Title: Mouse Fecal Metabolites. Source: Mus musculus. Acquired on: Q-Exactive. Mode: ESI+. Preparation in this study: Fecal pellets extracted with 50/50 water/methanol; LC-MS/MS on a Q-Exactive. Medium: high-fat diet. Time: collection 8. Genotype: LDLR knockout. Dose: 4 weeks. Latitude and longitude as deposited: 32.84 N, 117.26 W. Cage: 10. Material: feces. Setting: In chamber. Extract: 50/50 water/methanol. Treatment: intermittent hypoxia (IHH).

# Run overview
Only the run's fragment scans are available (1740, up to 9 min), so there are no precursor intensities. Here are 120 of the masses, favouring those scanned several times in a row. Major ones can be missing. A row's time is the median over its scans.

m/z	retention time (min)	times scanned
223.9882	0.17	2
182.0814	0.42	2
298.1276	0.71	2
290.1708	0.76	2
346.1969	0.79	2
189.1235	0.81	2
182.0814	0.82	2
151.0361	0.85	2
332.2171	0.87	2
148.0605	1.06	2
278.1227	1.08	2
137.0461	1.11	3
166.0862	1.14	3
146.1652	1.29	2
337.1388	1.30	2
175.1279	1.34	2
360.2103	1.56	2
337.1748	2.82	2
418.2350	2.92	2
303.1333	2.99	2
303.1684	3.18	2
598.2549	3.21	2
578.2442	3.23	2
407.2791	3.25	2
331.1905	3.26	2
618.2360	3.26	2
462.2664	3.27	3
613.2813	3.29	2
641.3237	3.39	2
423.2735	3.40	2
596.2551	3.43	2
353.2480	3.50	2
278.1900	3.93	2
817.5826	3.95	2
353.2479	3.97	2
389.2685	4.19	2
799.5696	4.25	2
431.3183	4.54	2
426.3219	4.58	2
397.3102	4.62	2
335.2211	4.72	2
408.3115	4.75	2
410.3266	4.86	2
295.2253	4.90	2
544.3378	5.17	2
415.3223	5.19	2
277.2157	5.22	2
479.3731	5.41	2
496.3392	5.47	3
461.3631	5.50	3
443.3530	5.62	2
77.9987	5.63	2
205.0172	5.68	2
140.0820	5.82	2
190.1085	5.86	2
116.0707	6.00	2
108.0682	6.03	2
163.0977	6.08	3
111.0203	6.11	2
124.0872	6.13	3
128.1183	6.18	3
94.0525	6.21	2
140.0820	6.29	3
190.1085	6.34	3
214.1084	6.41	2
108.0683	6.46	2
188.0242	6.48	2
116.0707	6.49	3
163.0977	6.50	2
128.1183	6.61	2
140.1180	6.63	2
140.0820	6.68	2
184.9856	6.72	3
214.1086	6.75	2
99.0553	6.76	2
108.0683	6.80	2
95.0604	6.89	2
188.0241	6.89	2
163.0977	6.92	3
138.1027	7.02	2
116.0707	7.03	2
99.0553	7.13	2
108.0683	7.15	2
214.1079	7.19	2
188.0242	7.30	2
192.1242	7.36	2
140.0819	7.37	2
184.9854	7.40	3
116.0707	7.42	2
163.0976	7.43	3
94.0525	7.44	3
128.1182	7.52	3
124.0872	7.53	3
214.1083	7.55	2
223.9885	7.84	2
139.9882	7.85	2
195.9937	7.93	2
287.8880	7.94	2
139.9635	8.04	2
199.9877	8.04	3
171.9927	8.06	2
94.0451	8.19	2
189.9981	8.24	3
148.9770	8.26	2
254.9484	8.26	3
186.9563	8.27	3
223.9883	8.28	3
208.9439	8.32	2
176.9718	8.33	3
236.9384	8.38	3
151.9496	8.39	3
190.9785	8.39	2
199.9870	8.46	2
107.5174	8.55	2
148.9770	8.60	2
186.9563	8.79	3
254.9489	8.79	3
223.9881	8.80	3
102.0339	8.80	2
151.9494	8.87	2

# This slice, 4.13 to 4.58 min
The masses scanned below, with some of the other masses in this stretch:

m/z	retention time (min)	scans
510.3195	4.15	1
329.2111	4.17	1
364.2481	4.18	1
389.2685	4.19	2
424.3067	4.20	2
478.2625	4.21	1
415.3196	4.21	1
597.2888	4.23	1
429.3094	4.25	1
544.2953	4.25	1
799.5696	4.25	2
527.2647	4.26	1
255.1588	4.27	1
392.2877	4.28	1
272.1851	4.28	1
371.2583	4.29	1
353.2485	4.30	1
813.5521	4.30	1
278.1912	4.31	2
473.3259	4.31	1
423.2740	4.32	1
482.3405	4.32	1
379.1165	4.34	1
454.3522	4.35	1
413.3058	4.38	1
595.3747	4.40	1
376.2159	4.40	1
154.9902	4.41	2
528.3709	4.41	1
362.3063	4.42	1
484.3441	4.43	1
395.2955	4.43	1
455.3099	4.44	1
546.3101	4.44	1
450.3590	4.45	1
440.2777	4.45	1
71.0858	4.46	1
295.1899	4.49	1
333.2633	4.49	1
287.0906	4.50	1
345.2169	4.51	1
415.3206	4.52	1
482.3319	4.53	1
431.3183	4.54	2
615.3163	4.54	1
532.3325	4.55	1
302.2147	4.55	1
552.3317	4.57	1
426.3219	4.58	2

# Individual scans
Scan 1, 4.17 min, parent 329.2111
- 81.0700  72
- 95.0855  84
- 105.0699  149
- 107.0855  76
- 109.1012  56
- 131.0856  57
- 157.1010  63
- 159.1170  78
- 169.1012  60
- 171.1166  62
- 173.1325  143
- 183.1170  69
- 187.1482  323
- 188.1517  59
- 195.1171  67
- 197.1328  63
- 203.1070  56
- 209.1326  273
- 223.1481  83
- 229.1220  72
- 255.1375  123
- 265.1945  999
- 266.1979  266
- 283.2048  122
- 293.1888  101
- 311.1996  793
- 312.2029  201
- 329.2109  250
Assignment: Ion formula C21H29O3+; adduct and structure open. Estimated probability 1.00.
Fragment ions: m/z 81.0700 C6H9+ | m/z 95.0855 C7H11+ | m/z 105.0699 C8H9+ | m/z 107.0855 C8H11+ | m/z 109.1012 C8H13+ | m/z 131.0856 C10H11+ loss of C11H18O3 | m/z 157.1010 C12H13+ loss of C9H16O3 | m/z 159.1170 C12H15+ loss of C9H14O3 | m/z 169.1012 C13H13+ loss of C8H16O3 | m/z 171.1166 C13H15+ loss of C8H14O3 | m/z 173.1325 C13H17+ loss of C8H12O3 | m/z 183.1170 C14H15+ loss of C7H14O3 | m/z 187.1482 C14H19+ loss of C7H10O3 | m/z 195.1171 C15H15+ loss of C6H14O3 | m/z 197.1328 C15H17+ loss of C6H12O3 | m/z 203.1070 C13H15O2+ loss of C8H14O | m/z 209.1326 C16H17+ loss of C5H12O3 | m/z 223.1481 C17H19+ loss of C4H10O3 | m/z 229.1220 C15H17O2+ loss of C6H12O | m/z 255.1375 C17H19O2+ loss of C4H10O | m/z 265.1945 C20H25+ loss of CH2O2 + H2O | m/z 283.2048 C20H27O+ loss of CH2O2 | m/z 293.1888 C21H25O+ loss of 2 H2O | m/z 311.1996 C21H27O2+ loss of H2O | m/z 329.2109 precursor

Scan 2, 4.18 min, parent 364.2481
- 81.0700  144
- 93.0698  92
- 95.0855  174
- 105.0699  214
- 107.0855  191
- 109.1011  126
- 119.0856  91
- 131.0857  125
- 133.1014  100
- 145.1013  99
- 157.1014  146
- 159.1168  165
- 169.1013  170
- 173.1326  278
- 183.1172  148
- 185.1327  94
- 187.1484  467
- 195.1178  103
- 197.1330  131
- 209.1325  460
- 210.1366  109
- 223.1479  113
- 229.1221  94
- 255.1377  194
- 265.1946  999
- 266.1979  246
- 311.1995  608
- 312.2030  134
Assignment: Best ion formula, uncertain: C21H34NO4+. Estimated probability 0.85.
Fragment ions: m/z 81.0700 C6H9+ | m/z 93.0698 C7H9+ | m/z 95.0855 C7H11+ | m/z 105.0699 C8H9+ | m/z 107.0855 C8H11+ | m/z 109.1011 C8H13+ | m/z 119.0856 C9H11+ | m/z 131.0857 C10H11+ | m/z 133.1014 C10H13+ | m/z 145.1013 C11H13+ | m/z 157.1014 C12H13+ | m/z 159.1168 C12H15+ | m/z 169.1013 C13H13+ | m/z 173.1326 C13H17+ loss of C8H17NO4 | m/z 183.1172 C14H15+ | m/z 185.1327 C14H17+ loss of C7H17NO4 | m/z 187.1484 C14H19+ loss of C7H15NO4 | m/z 195.1178 C15H15+ | m/z 197.1330 C15H17+ | m/z 265.1946 C20H25+ | m/z 311.1995 C21H27O2+ loss of 2 H2O + NH3

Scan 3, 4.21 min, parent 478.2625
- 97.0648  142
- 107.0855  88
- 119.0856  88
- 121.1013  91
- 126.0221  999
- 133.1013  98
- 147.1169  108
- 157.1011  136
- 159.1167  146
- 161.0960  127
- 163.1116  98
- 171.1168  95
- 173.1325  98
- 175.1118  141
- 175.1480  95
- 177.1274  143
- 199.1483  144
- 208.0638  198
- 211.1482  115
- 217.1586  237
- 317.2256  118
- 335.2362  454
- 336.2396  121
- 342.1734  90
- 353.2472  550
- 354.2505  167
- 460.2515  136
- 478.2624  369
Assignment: Level 3: related to the [M+H]+ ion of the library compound, CC(CCC(=O)NCCS(=O)(=O)O)C1CCC2C3C=CC4CC(=O)CCC4(C)C3CC(O)C12C, with -H2O (-18.0106 Da). That gives C26H40NO5S+. Treat the relationship as a lead only.
Fragment ions: m/z 107.0855 C8H11+ | m/z 119.0856 C9H11+ | m/z 121.1013 C9H13+ | m/z 126.0221 C2H8NO3S+ | m/z 133.1013 C10H13+ | m/z 147.1169 C11H15+ | m/z 157.1011 C12H13+ | m/z 159.1167 C12H15+ | m/z 171.1168 C13H15+ | m/z 173.1325 C13H17+ | m/z 175.1118 C12H15O+ | m/z 199.1483 C15H19+ | m/z 208.0638 C7H14NO4S+ | m/z 211.1482 C16H19+ | m/z 317.2256 C24H29+ | m/z 335.2362 C24H31O+ | m/z 353.2472 C24H33O2+ loss of C2H7NO3S | m/z 460.2515 C26H38NO4S+ loss of H2O | m/z 478.2624 precursor

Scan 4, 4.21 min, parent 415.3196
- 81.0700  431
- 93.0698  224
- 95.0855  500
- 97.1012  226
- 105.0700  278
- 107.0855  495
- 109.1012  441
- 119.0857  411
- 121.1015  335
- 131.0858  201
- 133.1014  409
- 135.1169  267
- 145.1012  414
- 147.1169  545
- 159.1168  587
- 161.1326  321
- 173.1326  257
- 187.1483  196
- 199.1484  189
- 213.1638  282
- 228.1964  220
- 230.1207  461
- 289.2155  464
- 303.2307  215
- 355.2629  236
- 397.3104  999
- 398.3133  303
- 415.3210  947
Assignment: Ion formula C27H43O3+; adduct and structure open. Estimated probability 1.00.
Fragment ions: m/z 81.0700 C6H9+ | m/z 93.0698 C7H9+ | m/z 95.0855 C7H11+ | m/z 97.1012 C7H13+ | m/z 105.0700 C8H9+ | m/z 107.0855 C8H11+ | m/z 109.1012 C8H13+ | m/z 119.0857 C9H11+ | m/z 121.1015 C9H13+ | m/z 131.0858 C10H11+ | m/z 133.1014 C10H13+ | m/z 135.1169 C10H15+ | m/z 145.1012 C11H13+ | m/z 147.1169 C11H15+ | m/z 159.1168 C12H15+ | m/z 161.1326 C12H17+ | m/z 173.1326 C13H17+ | m/z 187.1483 C14H19+ | m/z 199.1484 C15H19+ | m/z 213.1638 C16H21+ | m/z 289.2155 C19H29O2+ loss of C8H14O | m/z 303.2307 C20H31O2+ loss of C7H12O | m/z 355.2629 C24H35O2+ loss of C3H8O | m/z 397.3104 C27H41O2+ loss of H2O | m/z 415.3210 precursor

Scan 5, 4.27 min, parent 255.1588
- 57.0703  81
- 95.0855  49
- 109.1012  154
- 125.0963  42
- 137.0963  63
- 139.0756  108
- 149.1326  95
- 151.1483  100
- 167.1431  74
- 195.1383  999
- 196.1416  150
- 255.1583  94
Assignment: C14H23O4+; most likely C14H22O4 as [M+H]+. No structure assigned. Estimated probability 0.91.
Fragment ions: m/z 57.0703 C4H9+ loss of C10H14O4 | m/z 95.0855 C7H11+ loss of C7H12O4 | m/z 109.1012 C8H13+ loss of C6H10O4 | m/z 125.0963 C8H13O+ loss of C6H10O3 | m/z 137.0963 C9H13O+ loss of C5H10O3 | m/z 139.0756 C8H11O2+ loss of C6H12O2 | m/z 149.1326 C11H17+ loss of C3H6O4 | m/z 151.1483 C11H19+ loss of C3H4O4 | m/z 167.1431 C11H19O+ loss of C3H4O3 | m/z 195.1383 C12H19O2+ loss of C2H4O2 | m/z 255.1583 precursor

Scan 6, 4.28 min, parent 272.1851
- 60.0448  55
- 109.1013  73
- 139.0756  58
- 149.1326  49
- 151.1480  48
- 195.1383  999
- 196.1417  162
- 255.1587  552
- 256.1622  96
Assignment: Elutes with scan 5, and together they fit one molecule, C14H22O4, as [M+H]+ there and [M+NH4]+ here. That would make the ion C14H26NO4+.
Fragment ions: m/z 109.1013 C8H13+ loss of C6H13NO4 | m/z 139.0756 C8H11O2+ loss of C6H15NO2 | m/z 149.1326 C11H17+ loss of C3H9NO4 | m/z 151.1480 C11H19+ loss of C3H7NO4 | m/z 195.1383 C12H19O2+ loss of C2H7NO2 | m/z 255.1587 C14H23O4+ loss of NH3

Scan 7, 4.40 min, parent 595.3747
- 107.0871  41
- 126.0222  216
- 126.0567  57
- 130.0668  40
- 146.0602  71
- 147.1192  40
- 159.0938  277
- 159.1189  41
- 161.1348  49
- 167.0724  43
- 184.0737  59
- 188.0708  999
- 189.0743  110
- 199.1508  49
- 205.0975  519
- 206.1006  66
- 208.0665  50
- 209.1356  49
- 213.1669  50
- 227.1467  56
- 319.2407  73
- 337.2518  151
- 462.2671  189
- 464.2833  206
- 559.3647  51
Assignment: Tentatively Trp-CA, CC(CCC(=O)NC(Cc1c[nH]c2ccccc12)C(=O)O)C1CCC2C3C(O)CC4CC(O)CCC4(C)C3CC(O)C12C (C35H50N2O6, [M+H]+). Estimated probability 0.57.
Fragment ions: m/z 146.0602 C9H8NO+ | m/z 188.0708 C11H10NO2+ | m/z 205.0975 C11H13N2O2+ | m/z 319.2407 C24H31+ | m/z 337.2518 C24H33O+ | m/z 464.2833 C32H36N2O+•
Structure candidates for C35H50N2O6 [M+H]+, most likely first: Trp-CA, CC(CCC(=O)NC(Cc1c[nH]c2ccccc12)C(=O)O)C1CCC2C3C(O)CC4CC(O)CCC4(C)C3CC(O)C12C 57% | something else 43%

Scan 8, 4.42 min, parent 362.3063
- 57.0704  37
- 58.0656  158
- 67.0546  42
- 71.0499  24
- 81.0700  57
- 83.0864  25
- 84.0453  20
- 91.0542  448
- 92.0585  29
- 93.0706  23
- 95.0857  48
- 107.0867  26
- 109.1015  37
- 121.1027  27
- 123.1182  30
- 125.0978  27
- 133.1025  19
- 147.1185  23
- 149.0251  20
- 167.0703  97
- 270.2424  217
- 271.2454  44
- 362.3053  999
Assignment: [M]+ of C23H40NO2; probably C[N+](C)(CCCCCCCCCCCCCC(=O)O)Cc1ccccc1 or a near isomer. Estimated probability 0.71. Class: Benzene and substituted derivatives.
Fragment ions: m/z 57.0704 C4H9+ | m/z 58.0656 C3H8N+ | m/z 67.0546 C5H7+ | m/z 71.0499 C4H7O+ | m/z 81.0700 C6H9+ | m/z 83.0864 C6H11+ | m/z 84.0453 C4H6NO+ | m/z 91.0542 C7H7+ | m/z 93.0706 C7H9+ | m/z 95.0857 C7H11+ | m/z 109.1015 C8H13+ | m/z 270.2424 C16H32NO2+ loss of C7H8 | m/z 362.3053 precursor

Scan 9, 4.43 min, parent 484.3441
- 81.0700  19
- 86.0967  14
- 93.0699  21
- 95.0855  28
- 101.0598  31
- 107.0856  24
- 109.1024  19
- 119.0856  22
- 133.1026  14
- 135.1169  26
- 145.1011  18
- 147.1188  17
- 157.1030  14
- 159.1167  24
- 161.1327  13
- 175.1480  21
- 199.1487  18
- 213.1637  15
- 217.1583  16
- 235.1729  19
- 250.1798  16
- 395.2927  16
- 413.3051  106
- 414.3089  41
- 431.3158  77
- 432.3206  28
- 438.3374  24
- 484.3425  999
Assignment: Losses from the precursor: CH2O2 to 438.3374. Small ions: 161.1327 C12H17+, 159.1167 C12H15+, 145.1011 C11H13+, 135.1169 C10H15+, 119.0856 C9H11+, 107.0856 C8H11+, 95.0855 C7H11+, 93.0699 C7H9+, 86.0967 C5H12N+, 81.0700 C6H9+. No formula scored well. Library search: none.

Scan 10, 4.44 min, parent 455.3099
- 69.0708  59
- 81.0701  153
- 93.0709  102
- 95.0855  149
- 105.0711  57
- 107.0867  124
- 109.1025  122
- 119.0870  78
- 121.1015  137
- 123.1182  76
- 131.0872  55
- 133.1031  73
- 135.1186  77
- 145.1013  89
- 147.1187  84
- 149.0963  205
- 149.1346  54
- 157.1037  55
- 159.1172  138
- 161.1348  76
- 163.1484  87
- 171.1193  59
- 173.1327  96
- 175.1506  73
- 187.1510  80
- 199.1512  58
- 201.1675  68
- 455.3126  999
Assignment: Small ions: 173.1327 C13H17+, 163.1484 C12H19+, 159.1172 C12H15+, 145.1013 C11H13+, 121.1015 C9H13+, 95.0855 C7H11+, 93.0709 C7H9+, 81.0701 C6H9+, 69.0708 C5H9+. No formula scored well. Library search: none.

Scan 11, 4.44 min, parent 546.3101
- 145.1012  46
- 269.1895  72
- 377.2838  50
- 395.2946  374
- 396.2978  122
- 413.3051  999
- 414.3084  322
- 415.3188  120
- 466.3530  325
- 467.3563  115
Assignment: Best ion formula, uncertain: C27H48NO8S+. A better scan would help confirm this.

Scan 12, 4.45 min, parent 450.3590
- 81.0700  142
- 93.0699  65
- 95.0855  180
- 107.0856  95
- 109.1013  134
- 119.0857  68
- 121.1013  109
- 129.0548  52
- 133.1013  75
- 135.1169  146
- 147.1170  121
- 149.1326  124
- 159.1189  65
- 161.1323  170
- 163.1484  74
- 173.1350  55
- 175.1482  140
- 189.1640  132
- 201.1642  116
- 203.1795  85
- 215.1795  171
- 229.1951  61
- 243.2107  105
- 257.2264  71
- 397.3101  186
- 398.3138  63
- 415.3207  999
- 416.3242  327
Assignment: C27H48NO4+; most likely C27H44O4 as [M+NH4]+. No structure assigned. Estimated probability 0.81.
Fragment ions: m/z 81.0700 C6H9+ | m/z 93.0699 C7H9+ | m/z 95.0855 C7H11+ | m/z 107.0856 C8H11+ | m/z 109.1013 C8H13+ | m/z 119.0857 C9H11+ | m/z 121.1013 C9H13+ | m/z 129.0548 C6H9O3+ | m/z 133.1013 C10H13+ | m/z 135.1169 C10H15+ | m/z 147.1170 C11H15+ | m/z 149.1326 C11H17+ | m/z 161.1323 C12H17+ | m/z 163.1484 C12H19+ | m/z 175.1482 C13H19+ | m/z 189.1640 C14H21+ | m/z 201.1642 C15H21+ | m/z 203.1795 C15H23+ | m/z 215.1795 C16H23+ | m/z 229.1951 C17H25+ | m/z 243.2107 C18H27+ | m/z 257.2264 C19H29+ loss of C8H19NO4 | m/z 397.3101 C27H41O2+ loss of 2 H2O + NH3 | m/z 415.3207 C27H43O3+ loss of H2O + NH3

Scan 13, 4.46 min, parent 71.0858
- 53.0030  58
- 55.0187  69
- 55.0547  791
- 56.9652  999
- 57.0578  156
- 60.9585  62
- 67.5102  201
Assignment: Ion formula C5H11+; adduct and structure open. Much of the strong signal is not assigned to this ion.

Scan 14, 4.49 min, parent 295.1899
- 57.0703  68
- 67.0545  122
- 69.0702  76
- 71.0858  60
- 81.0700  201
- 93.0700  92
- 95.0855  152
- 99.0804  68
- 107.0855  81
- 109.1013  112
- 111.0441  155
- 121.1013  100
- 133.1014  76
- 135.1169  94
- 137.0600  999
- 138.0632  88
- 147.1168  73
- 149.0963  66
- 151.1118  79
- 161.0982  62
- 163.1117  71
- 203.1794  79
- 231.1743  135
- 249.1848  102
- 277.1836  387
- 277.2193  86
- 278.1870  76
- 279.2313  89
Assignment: C17H27O4+; most likely C17H26O4 as [M+H]+. No structure assigned. Estimated probability 0.80.
Fragment ions: m/z 57.0703 C4H9+ | m/z 67.0545 C5H7+ | m/z 69.0702 C5H9+ | m/z 71.0858 C5H11+ | m/z 81.0700 C6H9+ | m/z 93.0700 C7H9+ | m/z 95.0855 C7H11+ | m/z 99.0804 C6H11O+ loss of C11H16O3 | m/z 107.0855 C8H11+ loss of C9H16O4 | m/z 109.1013 C8H13+ loss of C9H14O4 | m/z 111.0441 C6H7O2+ loss of C11H20O2 | m/z 121.1013 C9H13+ loss of C8H14O4 | m/z 133.1014 C10H13+ loss of C7H14O4 | m/z 135.1169 C10H15+ loss of C7H12O4 | m/z 137.0600 C8H9O2+ loss of C9H18O2 | m/z 147.1168 C11H15+ loss of C6H12O4 | m/z 149.0963 C10H13O+ loss of C7H14O3 | m/z 151.1118 C10H15O+ loss of C7H12O3 | m/z 163.1117 C11H15O+ loss of C6H12O3 | m/z 203.1794 C15H23+ loss of C2H4O4 | m/z 231.1743 C16H23O+ loss of CH2O2 + H2O | m/z 249.1848 C16H25O2+ loss of CH2O2

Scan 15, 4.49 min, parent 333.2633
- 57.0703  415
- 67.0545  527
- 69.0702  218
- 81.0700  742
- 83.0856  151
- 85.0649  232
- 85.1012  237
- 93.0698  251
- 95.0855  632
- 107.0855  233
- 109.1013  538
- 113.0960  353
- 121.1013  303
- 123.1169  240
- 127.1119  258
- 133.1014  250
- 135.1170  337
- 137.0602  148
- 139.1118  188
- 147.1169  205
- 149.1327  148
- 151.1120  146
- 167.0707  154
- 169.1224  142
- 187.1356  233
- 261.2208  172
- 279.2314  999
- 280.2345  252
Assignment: C18H37O5+; most likely C18H36O5 as [M+H]+. No structure assigned. Estimated probability 0.97. Class: Fatty Acyls.
Fragment ions: m/z 57.0703 C4H9+ | m/z 67.0545 C5H7+ | m/z 69.0702 C5H9+ | m/z 81.0700 C6H9+ | m/z 83.0856 C6H11+ | m/z 85.0649 C5H9O+ | m/z 85.1012 C6H13+ | m/z 93.0698 C7H9+ | m/z 95.0855 C7H11+ | m/z 107.0855 C8H11+ | m/z 109.1013 C8H13+ | m/z 113.0960 C7H13O+ | m/z 121.1013 C9H13+ | m/z 123.1169 C9H15+ | m/z 127.1119 C8H15O+ | m/z 133.1014 C10H13+ | m/z 135.1170 C10H15+ | m/z 137.0602 C8H9O2+ | m/z 139.1118 C9H15O+ | m/z 147.1169 C11H15+ | m/z 149.1327 C11H17+ | m/z 151.1120 C10H15O+ | m/z 169.1224 C10H17O2+ | m/z 261.2208 C18H29O+ | m/z 279.2314 C18H31O2+ loss of 3 H2O
Structure candidates for C18H36O5 [M+H]+, most likely first: 9,11,12-trihydroxyoctadecanoic acid, CCCCCCC(O)C(O)CC(O)CCCCCCCC(=O)O 9% | 10,11,12-trihydroxyoctadecanoic acid, CCCCCCC(O)C(O)C(O)CCCCCCCCC(=O)O 6% | 9,10,12-trihydroxyoctadecanoic acid, CCCCCCC(O)CC(O)C(O)CCCCCCCC(=O)O 5% | something else 80%

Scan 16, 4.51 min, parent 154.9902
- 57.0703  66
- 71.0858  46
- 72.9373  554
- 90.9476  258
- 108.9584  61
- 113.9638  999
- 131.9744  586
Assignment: Reads as inorganic or metal-containing ion. Estimated probability 0.80.

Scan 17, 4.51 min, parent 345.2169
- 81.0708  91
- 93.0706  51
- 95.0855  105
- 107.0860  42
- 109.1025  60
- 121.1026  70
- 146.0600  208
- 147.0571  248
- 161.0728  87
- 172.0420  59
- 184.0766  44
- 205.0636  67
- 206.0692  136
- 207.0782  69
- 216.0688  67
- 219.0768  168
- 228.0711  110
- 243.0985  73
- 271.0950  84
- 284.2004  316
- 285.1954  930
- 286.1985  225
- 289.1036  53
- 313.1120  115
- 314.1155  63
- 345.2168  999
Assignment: Losses from the precursor: C2H4O2 to 285.1954. Small ions: 95.0855 C7H11+, 93.0706 C7H9+, 81.0708 C6H9+. Candidate ion formulas, none certain: C20H29N2O3+ 0.20. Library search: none.

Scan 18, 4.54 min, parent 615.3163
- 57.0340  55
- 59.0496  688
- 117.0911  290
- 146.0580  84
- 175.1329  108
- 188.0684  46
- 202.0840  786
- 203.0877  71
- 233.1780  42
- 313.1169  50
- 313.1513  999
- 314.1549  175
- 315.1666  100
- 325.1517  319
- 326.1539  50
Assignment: Tentatively Urobilinogen, CCC1=C(C)C(Cc2[nH]c(Cc3[nH]c(CC4NC(=O)C(C)=C4CC)c(C)c3CCC(=O)O)c(CCC(=O)O)c2C)NC1=O (C33H44N4O6, [M+Na]+). Estimated probability 0.53. Class: Tetrapyrroles and derivatives.
Fragment ions: m/z 57.0340 C3H5O+ | m/z 59.0496 C3H7O+ | m/z 117.0911 C6H13O2+ | m/z 146.0580 C7H9NNaO+ | m/z 175.1329 C9H19O3+ | m/z 188.0684 C9H11NNaO2+ | m/z 202.0840 C10H13NNaO2+
Structure candidates for C33H44N4O6 [M+Na]+, most likely first: Urobilinogen, CCC1=C(C)C(Cc2[nH]c(Cc3[nH]c(CC4NC(=O)C(C)=C4CC)c(C)c3CCC(=O)O)c(CCC(=O)O)c2C)NC1=O 53% | CCC1=C(C)C(Cc2[nH]c(Cc3[nH]c(CC4NC(=O)C(CC)=C4C)c(C)c3CCC(=O)O)c(CCC(=O)O)c2C)NC1=O 16% | something else 31%

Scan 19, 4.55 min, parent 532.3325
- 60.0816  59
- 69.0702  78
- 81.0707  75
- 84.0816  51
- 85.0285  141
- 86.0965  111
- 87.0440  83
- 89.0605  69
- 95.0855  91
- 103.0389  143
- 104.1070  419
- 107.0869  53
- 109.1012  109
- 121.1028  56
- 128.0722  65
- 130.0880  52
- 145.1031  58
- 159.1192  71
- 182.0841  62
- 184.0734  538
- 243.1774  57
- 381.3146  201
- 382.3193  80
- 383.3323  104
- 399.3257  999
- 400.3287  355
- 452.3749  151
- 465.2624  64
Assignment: Losses from the precursor: SO3 to 452.3749. Small ions: 109.1012 C8H13+, 104.1070 C5H14NO+, 103.0389 C4H7O3+, 95.0855 C7H11+, 89.0605 C4H9O2+, 87.0440 C4H7O2+, 86.0965 C5H12N+, 85.0285 C4H5O2+, 84.0816 C5H10N+, 81.0707 C6H9+, 69.0702 C5H9+, 60.0816 C3H10N+. Often a marker: 104.1070 (choline); isomers are possible. No formula scored well. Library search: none.

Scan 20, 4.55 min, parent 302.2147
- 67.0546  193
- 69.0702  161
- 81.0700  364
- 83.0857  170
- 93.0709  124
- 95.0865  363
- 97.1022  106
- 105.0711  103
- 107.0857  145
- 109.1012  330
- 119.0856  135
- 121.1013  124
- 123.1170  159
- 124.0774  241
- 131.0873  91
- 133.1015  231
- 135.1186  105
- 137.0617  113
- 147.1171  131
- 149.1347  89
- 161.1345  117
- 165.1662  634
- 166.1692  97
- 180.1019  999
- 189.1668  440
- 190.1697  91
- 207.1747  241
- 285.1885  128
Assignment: Best ion formula, uncertain: C16H32NO2S+. A better scan would help confirm this. Estimated probability 0.78.
Fragment ions: m/z 67.0546 C5H7+ | m/z 69.0702 C5H9+ | m/z 81.0700 C6H9+ | m/z 83.0857 C6H11+ | m/z 93.0709 C7H9+ | m/z 95.0865 C7H11+ | m/z 97.1022 C7H13+ | m/z 107.0857 C8H11+ | m/z 109.1012 C8H13+ loss of C8H19NO2S | m/z 119.0856 C9H11+ | m/z 121.1013 C9H13+ | m/z 123.1170 C9H15+ loss of C7H17NO2S | m/z 133.1015 C10H13+ | m/z 147.1171 C11H15+ | m/z 189.1668 C11H25S+ loss of C5H7NO2 | m/z 207.1747 C14H23O+ | m/z 285.1885 C16H29O2S+ loss of NH3

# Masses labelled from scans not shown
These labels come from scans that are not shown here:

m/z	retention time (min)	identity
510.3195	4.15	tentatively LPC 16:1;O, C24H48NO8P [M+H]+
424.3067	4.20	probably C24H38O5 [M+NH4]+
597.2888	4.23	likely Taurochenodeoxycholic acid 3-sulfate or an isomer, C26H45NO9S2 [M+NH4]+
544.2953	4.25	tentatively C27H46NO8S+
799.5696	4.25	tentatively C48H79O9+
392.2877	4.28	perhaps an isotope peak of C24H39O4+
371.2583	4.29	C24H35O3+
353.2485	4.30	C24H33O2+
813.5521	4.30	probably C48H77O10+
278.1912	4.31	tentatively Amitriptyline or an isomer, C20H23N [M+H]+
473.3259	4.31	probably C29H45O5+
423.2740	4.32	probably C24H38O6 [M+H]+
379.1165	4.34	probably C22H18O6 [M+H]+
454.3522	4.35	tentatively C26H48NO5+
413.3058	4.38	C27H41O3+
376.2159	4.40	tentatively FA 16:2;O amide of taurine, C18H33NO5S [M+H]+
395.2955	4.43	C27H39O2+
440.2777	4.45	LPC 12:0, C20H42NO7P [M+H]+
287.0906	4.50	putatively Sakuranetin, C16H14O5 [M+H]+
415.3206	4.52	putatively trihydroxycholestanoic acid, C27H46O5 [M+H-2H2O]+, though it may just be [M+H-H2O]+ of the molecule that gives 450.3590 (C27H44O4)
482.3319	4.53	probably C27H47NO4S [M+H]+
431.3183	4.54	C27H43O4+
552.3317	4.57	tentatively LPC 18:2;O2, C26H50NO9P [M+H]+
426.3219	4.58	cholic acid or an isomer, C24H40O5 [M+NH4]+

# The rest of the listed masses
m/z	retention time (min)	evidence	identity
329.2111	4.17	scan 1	C21H29O3+
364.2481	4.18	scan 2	tentatively C21H34NO4+
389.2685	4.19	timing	probably [M+H-H2O]+ of the molecule that gives 424.3067 (C24H38O5)
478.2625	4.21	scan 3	C26H40NO5S+
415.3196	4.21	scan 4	C27H43O3+
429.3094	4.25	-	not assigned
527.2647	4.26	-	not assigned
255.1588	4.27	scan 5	probably C14H22O4 [M+H]+
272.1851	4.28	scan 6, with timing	probably [M+NH4]+ of the molecule that gives 255.1588 (C14H22O4)
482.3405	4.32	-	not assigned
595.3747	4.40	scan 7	tentatively Trp-CA, C35H50N2O6 [M+H]+
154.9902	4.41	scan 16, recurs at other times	probably an inorganic or metal-containing ion (perhaps background, or a peak's tail)
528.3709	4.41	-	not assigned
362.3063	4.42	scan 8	likely C[N+](C)(CCCCCCCCCCCCCC(=O)O)Cc1ccccc1 or an isomer, C23H40NO2 [M]+
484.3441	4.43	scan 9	not assigned
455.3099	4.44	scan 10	not assigned
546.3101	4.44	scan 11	tentatively C27H48NO8S+
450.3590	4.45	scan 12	probably C27H44O4 [M+NH4]+
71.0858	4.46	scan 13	probably C5H11+ (the spectrum may be mixed)
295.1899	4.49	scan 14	probably C17H26O4 [M+H]+
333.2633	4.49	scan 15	probably C18H36O5 [M+H]+
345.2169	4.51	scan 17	not assigned
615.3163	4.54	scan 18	tentatively Urobilinogen, C33H44N4O6 [M+Na]+
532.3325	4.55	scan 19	not assigned
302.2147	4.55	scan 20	tentatively C16H32NO2S+

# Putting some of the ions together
- At 4.20 min, 2 masses probably come from one molecule, C24H38O5: 424.3067 [M+NH4]+ and 389.2685 [M+H-H2O]+.
- At 4.27 min, 2 masses probably come from one molecule, C14H22O4: 255.1588 [M+H]+ and 272.1851 [M+NH4]+.